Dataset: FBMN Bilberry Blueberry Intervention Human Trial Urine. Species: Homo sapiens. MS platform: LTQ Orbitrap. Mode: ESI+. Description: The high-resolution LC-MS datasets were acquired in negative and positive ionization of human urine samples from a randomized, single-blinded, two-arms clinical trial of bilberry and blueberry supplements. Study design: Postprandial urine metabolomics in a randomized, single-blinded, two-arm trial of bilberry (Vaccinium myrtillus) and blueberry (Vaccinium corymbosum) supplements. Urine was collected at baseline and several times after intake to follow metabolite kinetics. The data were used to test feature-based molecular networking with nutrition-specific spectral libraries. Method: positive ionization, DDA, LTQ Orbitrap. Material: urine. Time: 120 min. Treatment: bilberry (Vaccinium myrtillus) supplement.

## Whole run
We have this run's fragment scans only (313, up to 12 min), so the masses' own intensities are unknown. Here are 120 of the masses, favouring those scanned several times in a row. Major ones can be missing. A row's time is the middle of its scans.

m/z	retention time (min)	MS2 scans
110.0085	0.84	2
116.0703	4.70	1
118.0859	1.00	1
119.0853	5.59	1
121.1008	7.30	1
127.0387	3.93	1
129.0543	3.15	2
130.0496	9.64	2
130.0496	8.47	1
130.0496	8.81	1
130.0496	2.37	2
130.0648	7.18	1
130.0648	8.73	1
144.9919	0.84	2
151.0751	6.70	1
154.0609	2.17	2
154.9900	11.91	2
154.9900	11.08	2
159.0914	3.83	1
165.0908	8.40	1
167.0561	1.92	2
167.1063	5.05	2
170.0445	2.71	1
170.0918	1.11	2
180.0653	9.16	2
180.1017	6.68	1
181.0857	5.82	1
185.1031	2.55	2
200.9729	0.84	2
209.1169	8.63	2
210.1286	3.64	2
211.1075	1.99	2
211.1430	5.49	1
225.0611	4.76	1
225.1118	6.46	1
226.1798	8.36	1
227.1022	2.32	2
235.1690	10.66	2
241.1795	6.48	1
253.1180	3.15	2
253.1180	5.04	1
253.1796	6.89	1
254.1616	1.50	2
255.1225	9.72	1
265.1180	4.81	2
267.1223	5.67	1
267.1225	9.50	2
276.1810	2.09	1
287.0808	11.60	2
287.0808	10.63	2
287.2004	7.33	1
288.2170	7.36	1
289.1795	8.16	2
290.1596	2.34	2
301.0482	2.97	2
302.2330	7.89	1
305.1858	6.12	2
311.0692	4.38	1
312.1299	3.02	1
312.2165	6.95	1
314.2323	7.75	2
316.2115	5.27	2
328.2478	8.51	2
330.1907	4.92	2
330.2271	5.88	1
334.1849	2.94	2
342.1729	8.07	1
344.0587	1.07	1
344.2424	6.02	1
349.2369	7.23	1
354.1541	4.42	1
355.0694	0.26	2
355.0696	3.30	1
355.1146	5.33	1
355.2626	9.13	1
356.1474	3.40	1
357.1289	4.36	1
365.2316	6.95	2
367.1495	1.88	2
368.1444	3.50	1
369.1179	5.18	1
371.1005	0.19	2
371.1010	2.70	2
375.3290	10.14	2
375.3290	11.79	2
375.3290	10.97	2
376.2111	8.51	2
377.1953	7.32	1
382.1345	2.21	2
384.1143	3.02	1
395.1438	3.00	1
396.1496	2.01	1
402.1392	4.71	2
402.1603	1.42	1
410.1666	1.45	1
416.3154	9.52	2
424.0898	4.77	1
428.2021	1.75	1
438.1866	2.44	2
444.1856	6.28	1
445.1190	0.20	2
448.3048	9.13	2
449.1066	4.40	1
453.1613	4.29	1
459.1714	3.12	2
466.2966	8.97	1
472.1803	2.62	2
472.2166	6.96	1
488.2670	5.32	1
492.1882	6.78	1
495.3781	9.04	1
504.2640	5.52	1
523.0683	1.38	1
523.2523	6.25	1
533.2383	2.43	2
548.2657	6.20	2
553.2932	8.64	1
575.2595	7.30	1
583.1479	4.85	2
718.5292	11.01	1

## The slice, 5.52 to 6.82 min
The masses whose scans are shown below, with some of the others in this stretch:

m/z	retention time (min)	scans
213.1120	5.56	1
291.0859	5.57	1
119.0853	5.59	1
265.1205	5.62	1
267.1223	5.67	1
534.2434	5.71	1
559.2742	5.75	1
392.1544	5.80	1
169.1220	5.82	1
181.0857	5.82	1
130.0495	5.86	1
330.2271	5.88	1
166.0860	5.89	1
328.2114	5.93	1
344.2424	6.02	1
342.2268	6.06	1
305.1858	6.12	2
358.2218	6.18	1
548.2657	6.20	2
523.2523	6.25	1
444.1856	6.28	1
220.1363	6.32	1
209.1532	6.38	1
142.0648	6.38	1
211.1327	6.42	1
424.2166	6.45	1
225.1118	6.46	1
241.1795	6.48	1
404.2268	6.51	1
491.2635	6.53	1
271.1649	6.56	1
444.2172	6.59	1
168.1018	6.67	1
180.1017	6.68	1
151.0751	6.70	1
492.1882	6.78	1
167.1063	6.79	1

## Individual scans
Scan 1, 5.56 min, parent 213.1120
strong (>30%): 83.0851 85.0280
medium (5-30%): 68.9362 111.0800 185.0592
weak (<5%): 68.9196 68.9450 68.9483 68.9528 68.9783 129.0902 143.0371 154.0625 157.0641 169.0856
Composition C11H17O4+; not identified further. Confidence 0.99.
Annotated peaks: m/z 83.0851 C6H11+ | m/z 85.0280 C4H5O2+ | m/z 111.0800 C7H11O+

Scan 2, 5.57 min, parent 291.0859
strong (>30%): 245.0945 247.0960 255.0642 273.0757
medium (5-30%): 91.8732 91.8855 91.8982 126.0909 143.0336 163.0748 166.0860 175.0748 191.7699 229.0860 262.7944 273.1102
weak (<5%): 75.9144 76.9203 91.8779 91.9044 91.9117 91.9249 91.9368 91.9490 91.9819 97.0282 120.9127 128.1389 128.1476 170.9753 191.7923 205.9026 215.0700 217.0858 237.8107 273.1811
Ion C15H15O6+, likely [M+H]+ of C15H14O6; structure open. Confidence 0.75.
Annotated peaks: m/z 97.0282 C5H5O2+ | m/z 143.0336 C6H7O4+ | m/z 163.0748 C10H11O2+ | m/z 175.0748 C11H11O2+ | m/z 217.0858 C13H13O3+ (loss of C2H2O3) | m/z 229.0860 C14H13O3+ (loss of CH2O3) | m/z 247.0960 C14H15O4+ (loss of CO2) | m/z 255.0642 C15H11O4+ (loss of 2 H2O) | m/z 273.0757 C15H13O5+ (loss of H2O)

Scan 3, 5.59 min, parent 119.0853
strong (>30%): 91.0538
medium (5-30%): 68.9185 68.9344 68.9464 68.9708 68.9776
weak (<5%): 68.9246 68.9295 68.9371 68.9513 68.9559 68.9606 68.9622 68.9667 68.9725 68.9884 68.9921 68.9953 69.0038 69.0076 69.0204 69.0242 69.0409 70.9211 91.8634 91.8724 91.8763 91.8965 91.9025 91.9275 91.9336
Tentative composition C9H11+. Confidence 0.85.
Annotated peaks: m/z 91.0538 C7H7+ (loss of C2H4)

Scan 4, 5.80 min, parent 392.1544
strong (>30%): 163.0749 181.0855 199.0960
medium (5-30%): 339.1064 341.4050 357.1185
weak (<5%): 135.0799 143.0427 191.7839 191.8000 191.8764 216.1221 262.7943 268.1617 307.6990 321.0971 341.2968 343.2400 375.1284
Ion C16H26NO10+, likely [M+NH4]+ of C16H22O10; structure open. Confidence 0.98.
Annotated peaks: m/z 163.0749 C10H11O2+ | m/z 181.0855 C10H13O3+ | m/z 199.0960 C10H15O4+ | m/z 339.1064 C16H19O8+ (loss of 2 H2O + NH3) | m/z 375.1284 C16H23O10+ (loss of NH3)

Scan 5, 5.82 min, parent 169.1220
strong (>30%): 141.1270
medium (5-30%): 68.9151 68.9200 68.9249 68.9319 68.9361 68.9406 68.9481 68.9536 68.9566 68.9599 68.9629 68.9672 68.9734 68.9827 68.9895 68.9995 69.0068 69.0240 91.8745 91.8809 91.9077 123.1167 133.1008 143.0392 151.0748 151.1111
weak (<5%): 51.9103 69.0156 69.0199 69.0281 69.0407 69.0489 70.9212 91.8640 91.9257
Composition C10H17O2+; not identified further. Confidence 0.99.
Annotated peaks: m/z 123.1167 C9H15+ (loss of CH2O2) | m/z 133.1008 C10H13+ (loss of 2 H2O) | m/z 141.1270 C9H17O+ (loss of CO) | m/z 151.1111 C10H15O+ (loss of H2O)

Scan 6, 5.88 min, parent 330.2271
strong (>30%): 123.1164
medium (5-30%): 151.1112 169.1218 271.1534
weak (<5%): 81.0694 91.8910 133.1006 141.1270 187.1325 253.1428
Composition C17H32NO5+; not identified further. Confidence 0.99.
Annotated peaks: m/z 123.1164 C9H15+ | m/z 133.1006 C10H13+ | m/z 151.1112 C10H15O+ | m/z 169.1218 C10H17O2+ | m/z 187.1325 C10H19O3+ | m/z 253.1428 C14H21O4+ | m/z 271.1534 C14H23O5+ (loss of C3H9N)

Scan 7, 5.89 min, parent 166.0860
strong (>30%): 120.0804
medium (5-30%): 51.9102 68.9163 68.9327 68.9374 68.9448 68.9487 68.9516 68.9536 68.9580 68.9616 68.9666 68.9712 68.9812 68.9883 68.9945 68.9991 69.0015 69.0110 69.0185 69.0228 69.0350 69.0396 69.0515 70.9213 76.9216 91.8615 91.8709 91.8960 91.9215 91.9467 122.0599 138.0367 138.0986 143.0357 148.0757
Ion C9H12NO2+, likely [M+H]+ of C9H11NO2; structure open. Some main peaks are unassigned, so the spectrum may be mixed.

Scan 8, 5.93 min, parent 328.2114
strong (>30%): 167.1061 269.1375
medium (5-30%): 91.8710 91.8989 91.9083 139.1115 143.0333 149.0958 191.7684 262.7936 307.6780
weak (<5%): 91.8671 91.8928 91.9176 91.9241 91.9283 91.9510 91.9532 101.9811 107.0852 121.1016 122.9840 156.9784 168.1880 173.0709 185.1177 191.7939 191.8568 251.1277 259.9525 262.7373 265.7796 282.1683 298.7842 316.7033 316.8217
Composition C17H30NO5+; not identified further. Confidence 0.99. Class: Fatty Acyls.
Annotated peaks: m/z 139.1115 C9H15O+ | m/z 143.0333 C6H7O4+ | m/z 149.0958 C10H13O+ | m/z 167.1061 C10H15O2+ | m/z 269.1375 C14H21O5+ (loss of C3H9N)

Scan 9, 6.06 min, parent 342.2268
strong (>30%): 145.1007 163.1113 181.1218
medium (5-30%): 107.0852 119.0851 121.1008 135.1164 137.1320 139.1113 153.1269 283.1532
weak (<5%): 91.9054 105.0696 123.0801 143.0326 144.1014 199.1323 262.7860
Composition C18H32NO5+; not identified further. Confidence 1.00.
Annotated peaks: m/z 105.0696 C8H9+ | m/z 107.0852 C8H11+ | m/z 119.0851 C9H11+ | m/z 121.1008 C9H13+ | m/z 135.1164 C10H15+ | m/z 137.1320 C10H17+ | m/z 139.1113 C9H15O+ | m/z 144.1014 C7H14NO2+ | m/z 145.1007 C11H13+ | m/z 153.1269 C10H17O+ | m/z 163.1113 C11H15O+ | m/z 181.1218 C11H17O2+ | m/z 283.1532 C15H23O5+ (loss of C3H9N)

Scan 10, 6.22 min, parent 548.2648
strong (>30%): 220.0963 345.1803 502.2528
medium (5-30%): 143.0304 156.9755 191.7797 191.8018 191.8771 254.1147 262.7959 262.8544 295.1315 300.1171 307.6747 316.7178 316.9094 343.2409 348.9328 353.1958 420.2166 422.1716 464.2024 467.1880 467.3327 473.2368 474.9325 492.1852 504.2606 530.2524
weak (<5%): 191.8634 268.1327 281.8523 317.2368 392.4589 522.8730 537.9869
Tentative composition C33H34N5O3+.

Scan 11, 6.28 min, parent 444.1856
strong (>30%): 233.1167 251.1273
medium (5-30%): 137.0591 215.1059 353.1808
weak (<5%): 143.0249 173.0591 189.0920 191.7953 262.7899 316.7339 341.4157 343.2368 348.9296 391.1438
Ion C20H30NO10+, likely [M+NH4]+ of C20H26O10; structure open. Confidence 0.95.
Annotated peaks: m/z 137.0591 C8H9O2+ | m/z 173.0591 C11H9O2+ | m/z 215.1059 C14H15O2+ | m/z 233.1167 C14H17O3+ | m/z 251.1273 C14H19O4+
Candidates for C20H26O10 [M+NH4]+, with the chance of each: delta-CEHC glucuronide, Cc1cc(OC2OC(C(=O)O)C(O)C(O)C2O)cc2c1OC(C)(CCC(=O)O)CC2 (12%) | none of these (88%)

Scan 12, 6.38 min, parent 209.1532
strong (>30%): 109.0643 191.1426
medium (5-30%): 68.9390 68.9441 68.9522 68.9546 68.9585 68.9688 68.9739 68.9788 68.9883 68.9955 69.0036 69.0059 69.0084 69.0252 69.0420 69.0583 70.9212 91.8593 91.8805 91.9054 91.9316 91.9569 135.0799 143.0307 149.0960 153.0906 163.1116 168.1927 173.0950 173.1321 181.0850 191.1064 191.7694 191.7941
Ion C13H21O2+, likely [M+H]+ of C13H20O2; structure open. Confidence 0.77.
Annotated peaks: m/z 109.0643 C7H9O+ | m/z 135.0799 C9H11O+ (loss of C4H10O) | m/z 149.0960 C10H13O+ (loss of C3H8O) | m/z 153.0906 C9H13O2+ (loss of C4H8) | m/z 163.1116 C11H15O+ (loss of C2H6O) | m/z 173.1321 C13H17+ (loss of 2 H2O) | m/z 191.1426 C13H19O+ (loss of H2O)
Candidates for C13H20O2 [M+H]+, with the chance of each: CC1CC=C2C(C)(C)CC(=O)CC2(C)O1 (14%) | none of these (86%)

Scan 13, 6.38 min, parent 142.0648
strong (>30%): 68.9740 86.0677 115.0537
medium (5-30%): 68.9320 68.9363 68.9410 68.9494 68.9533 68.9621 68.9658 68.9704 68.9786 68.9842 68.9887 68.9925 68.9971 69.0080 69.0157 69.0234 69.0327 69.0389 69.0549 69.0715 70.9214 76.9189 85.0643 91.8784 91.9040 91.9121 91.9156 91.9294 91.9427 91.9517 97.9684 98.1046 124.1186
Tentative composition C10H8N+. Some main peaks are unassigned, so the spectrum may be mixed.

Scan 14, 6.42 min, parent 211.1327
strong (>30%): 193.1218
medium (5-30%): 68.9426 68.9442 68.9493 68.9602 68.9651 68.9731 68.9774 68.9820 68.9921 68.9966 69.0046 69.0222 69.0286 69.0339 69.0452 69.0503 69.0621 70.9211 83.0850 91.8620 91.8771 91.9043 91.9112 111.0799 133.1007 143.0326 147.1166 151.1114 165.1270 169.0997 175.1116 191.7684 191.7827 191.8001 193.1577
Composition C12H19O3+; not identified further. Confidence 1.00.
Annotated peaks: m/z 68.9966 C3HO2+ | m/z 69.0339 C4H5O+ | m/z 83.0850 C6H11+ | m/z 111.0799 C7H11O+ | m/z 133.1007 C10H13+ (loss of C2H6O3) | m/z 147.1166 C11H15+ (loss of CH2O2 + H2O) | m/z 151.1114 C10H15O+ (loss of C2H4O2) | m/z 165.1270 C11H17O+ (loss of CH2O2) | m/z 175.1116 C12H15O+ (loss of 2 H2O) | m/z 193.1218 C12H17O2+ (loss of H2O)
Candidates for C12H18O3 [M+H]+, with the chance of each: Jasmonic acid, CCC=CCC1C(=O)CCC1CC(=O)O (6%) | CC1C(=O)CCC2(C)C(=O)CCCC12O (4%) | none of these (90%)

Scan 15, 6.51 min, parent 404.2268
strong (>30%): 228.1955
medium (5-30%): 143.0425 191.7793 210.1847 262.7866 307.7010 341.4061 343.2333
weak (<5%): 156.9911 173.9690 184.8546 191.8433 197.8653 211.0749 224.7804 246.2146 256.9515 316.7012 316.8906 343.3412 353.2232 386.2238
Precursor loses C6H8O6 to 228.1955. Candidate ion formulas, none certain: C19H34NO8+ 0.14.

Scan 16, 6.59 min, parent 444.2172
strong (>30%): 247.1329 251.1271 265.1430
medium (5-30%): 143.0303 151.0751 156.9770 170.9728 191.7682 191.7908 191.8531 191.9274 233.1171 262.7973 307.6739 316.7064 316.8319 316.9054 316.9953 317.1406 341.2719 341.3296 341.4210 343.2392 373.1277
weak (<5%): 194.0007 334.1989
Candidate ion formulas, none certain: C28H30NO4+ 0.43.

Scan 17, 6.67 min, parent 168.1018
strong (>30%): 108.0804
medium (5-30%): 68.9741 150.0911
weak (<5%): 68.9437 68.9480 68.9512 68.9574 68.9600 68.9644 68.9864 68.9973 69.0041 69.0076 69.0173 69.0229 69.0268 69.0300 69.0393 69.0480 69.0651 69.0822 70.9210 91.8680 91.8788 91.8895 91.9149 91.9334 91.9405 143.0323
Ion C9H14NO2+, likely [M+H]+ of C9H13NO2; structure open. Confidence 0.90.
Annotated peaks: m/z 108.0804 C7H10N+ (loss of C2H4O2) | m/z 150.0911 C9H12NO+ (loss of H2O)
Candidates for C9H13NO2 [M+H]+, with the chance of each: 3-(2,4-dimethyl-1H-pyrrol-3-yl)propanoic acid, Cc1c[nH]c(C)c1CCC(=O)O (19%) | none of these (81%)

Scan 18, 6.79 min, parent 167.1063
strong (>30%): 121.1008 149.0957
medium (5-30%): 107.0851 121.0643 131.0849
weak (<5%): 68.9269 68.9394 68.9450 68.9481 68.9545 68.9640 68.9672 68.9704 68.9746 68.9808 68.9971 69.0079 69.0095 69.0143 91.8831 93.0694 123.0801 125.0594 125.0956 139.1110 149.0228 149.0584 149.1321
Ion C10H15O2+, likely [M+H]+ of C10H14O2; structure open. Confidence 0.95.
Annotated peaks: m/z 107.0851 C8H11+ (loss of C2H4O2) | m/z 121.0643 C8H9O+ (loss of C2H6O) | m/z 121.1008 C9H13+ (loss of CH2O2) | m/z 131.0849 C10H11+ (loss of 2 H2O) | m/z 139.1110 C9H15O+ (loss of CO) | m/z 149.0957 C10H13O+ (loss of H2O)

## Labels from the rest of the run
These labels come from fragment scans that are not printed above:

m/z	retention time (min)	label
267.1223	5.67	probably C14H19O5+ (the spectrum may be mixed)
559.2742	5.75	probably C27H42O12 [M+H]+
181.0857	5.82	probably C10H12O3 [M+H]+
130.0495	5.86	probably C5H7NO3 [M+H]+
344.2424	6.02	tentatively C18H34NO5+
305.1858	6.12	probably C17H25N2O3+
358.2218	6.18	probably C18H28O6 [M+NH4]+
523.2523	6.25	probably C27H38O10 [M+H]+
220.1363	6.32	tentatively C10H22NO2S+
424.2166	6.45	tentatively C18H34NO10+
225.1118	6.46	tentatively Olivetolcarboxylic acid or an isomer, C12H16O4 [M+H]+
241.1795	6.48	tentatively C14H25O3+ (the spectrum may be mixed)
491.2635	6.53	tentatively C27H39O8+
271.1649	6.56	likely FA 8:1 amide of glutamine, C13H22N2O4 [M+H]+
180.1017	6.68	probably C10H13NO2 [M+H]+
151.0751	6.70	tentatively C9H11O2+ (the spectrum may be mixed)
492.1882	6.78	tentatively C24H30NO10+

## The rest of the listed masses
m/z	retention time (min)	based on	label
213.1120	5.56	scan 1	C11H17O4+
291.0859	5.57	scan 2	probably C15H14O6 [M+H]+
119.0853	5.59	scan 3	tentatively C9H11+
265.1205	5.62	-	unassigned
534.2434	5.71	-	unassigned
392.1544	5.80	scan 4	probably C16H22O10 [M+NH4]+
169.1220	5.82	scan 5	C10H17O2+
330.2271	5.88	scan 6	C17H32NO5+
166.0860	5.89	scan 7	probably C9H11NO2 [M+H]+ (the spectrum may be mixed)
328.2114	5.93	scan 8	C17H30NO5+
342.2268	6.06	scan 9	C18H32NO5+
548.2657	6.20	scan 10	tentatively C33H34N5O3+
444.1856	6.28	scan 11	probably C20H26O10 [M+NH4]+
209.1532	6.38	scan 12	probably C13H20O2 [M+H]+
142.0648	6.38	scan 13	tentatively C10H8N+ (the spectrum may be mixed)
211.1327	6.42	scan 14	C12H19O3+
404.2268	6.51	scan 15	unassigned
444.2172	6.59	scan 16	unassigned
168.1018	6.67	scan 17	probably C9H13NO2 [M+H]+
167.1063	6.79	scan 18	probably C10H14O2 [M+H]+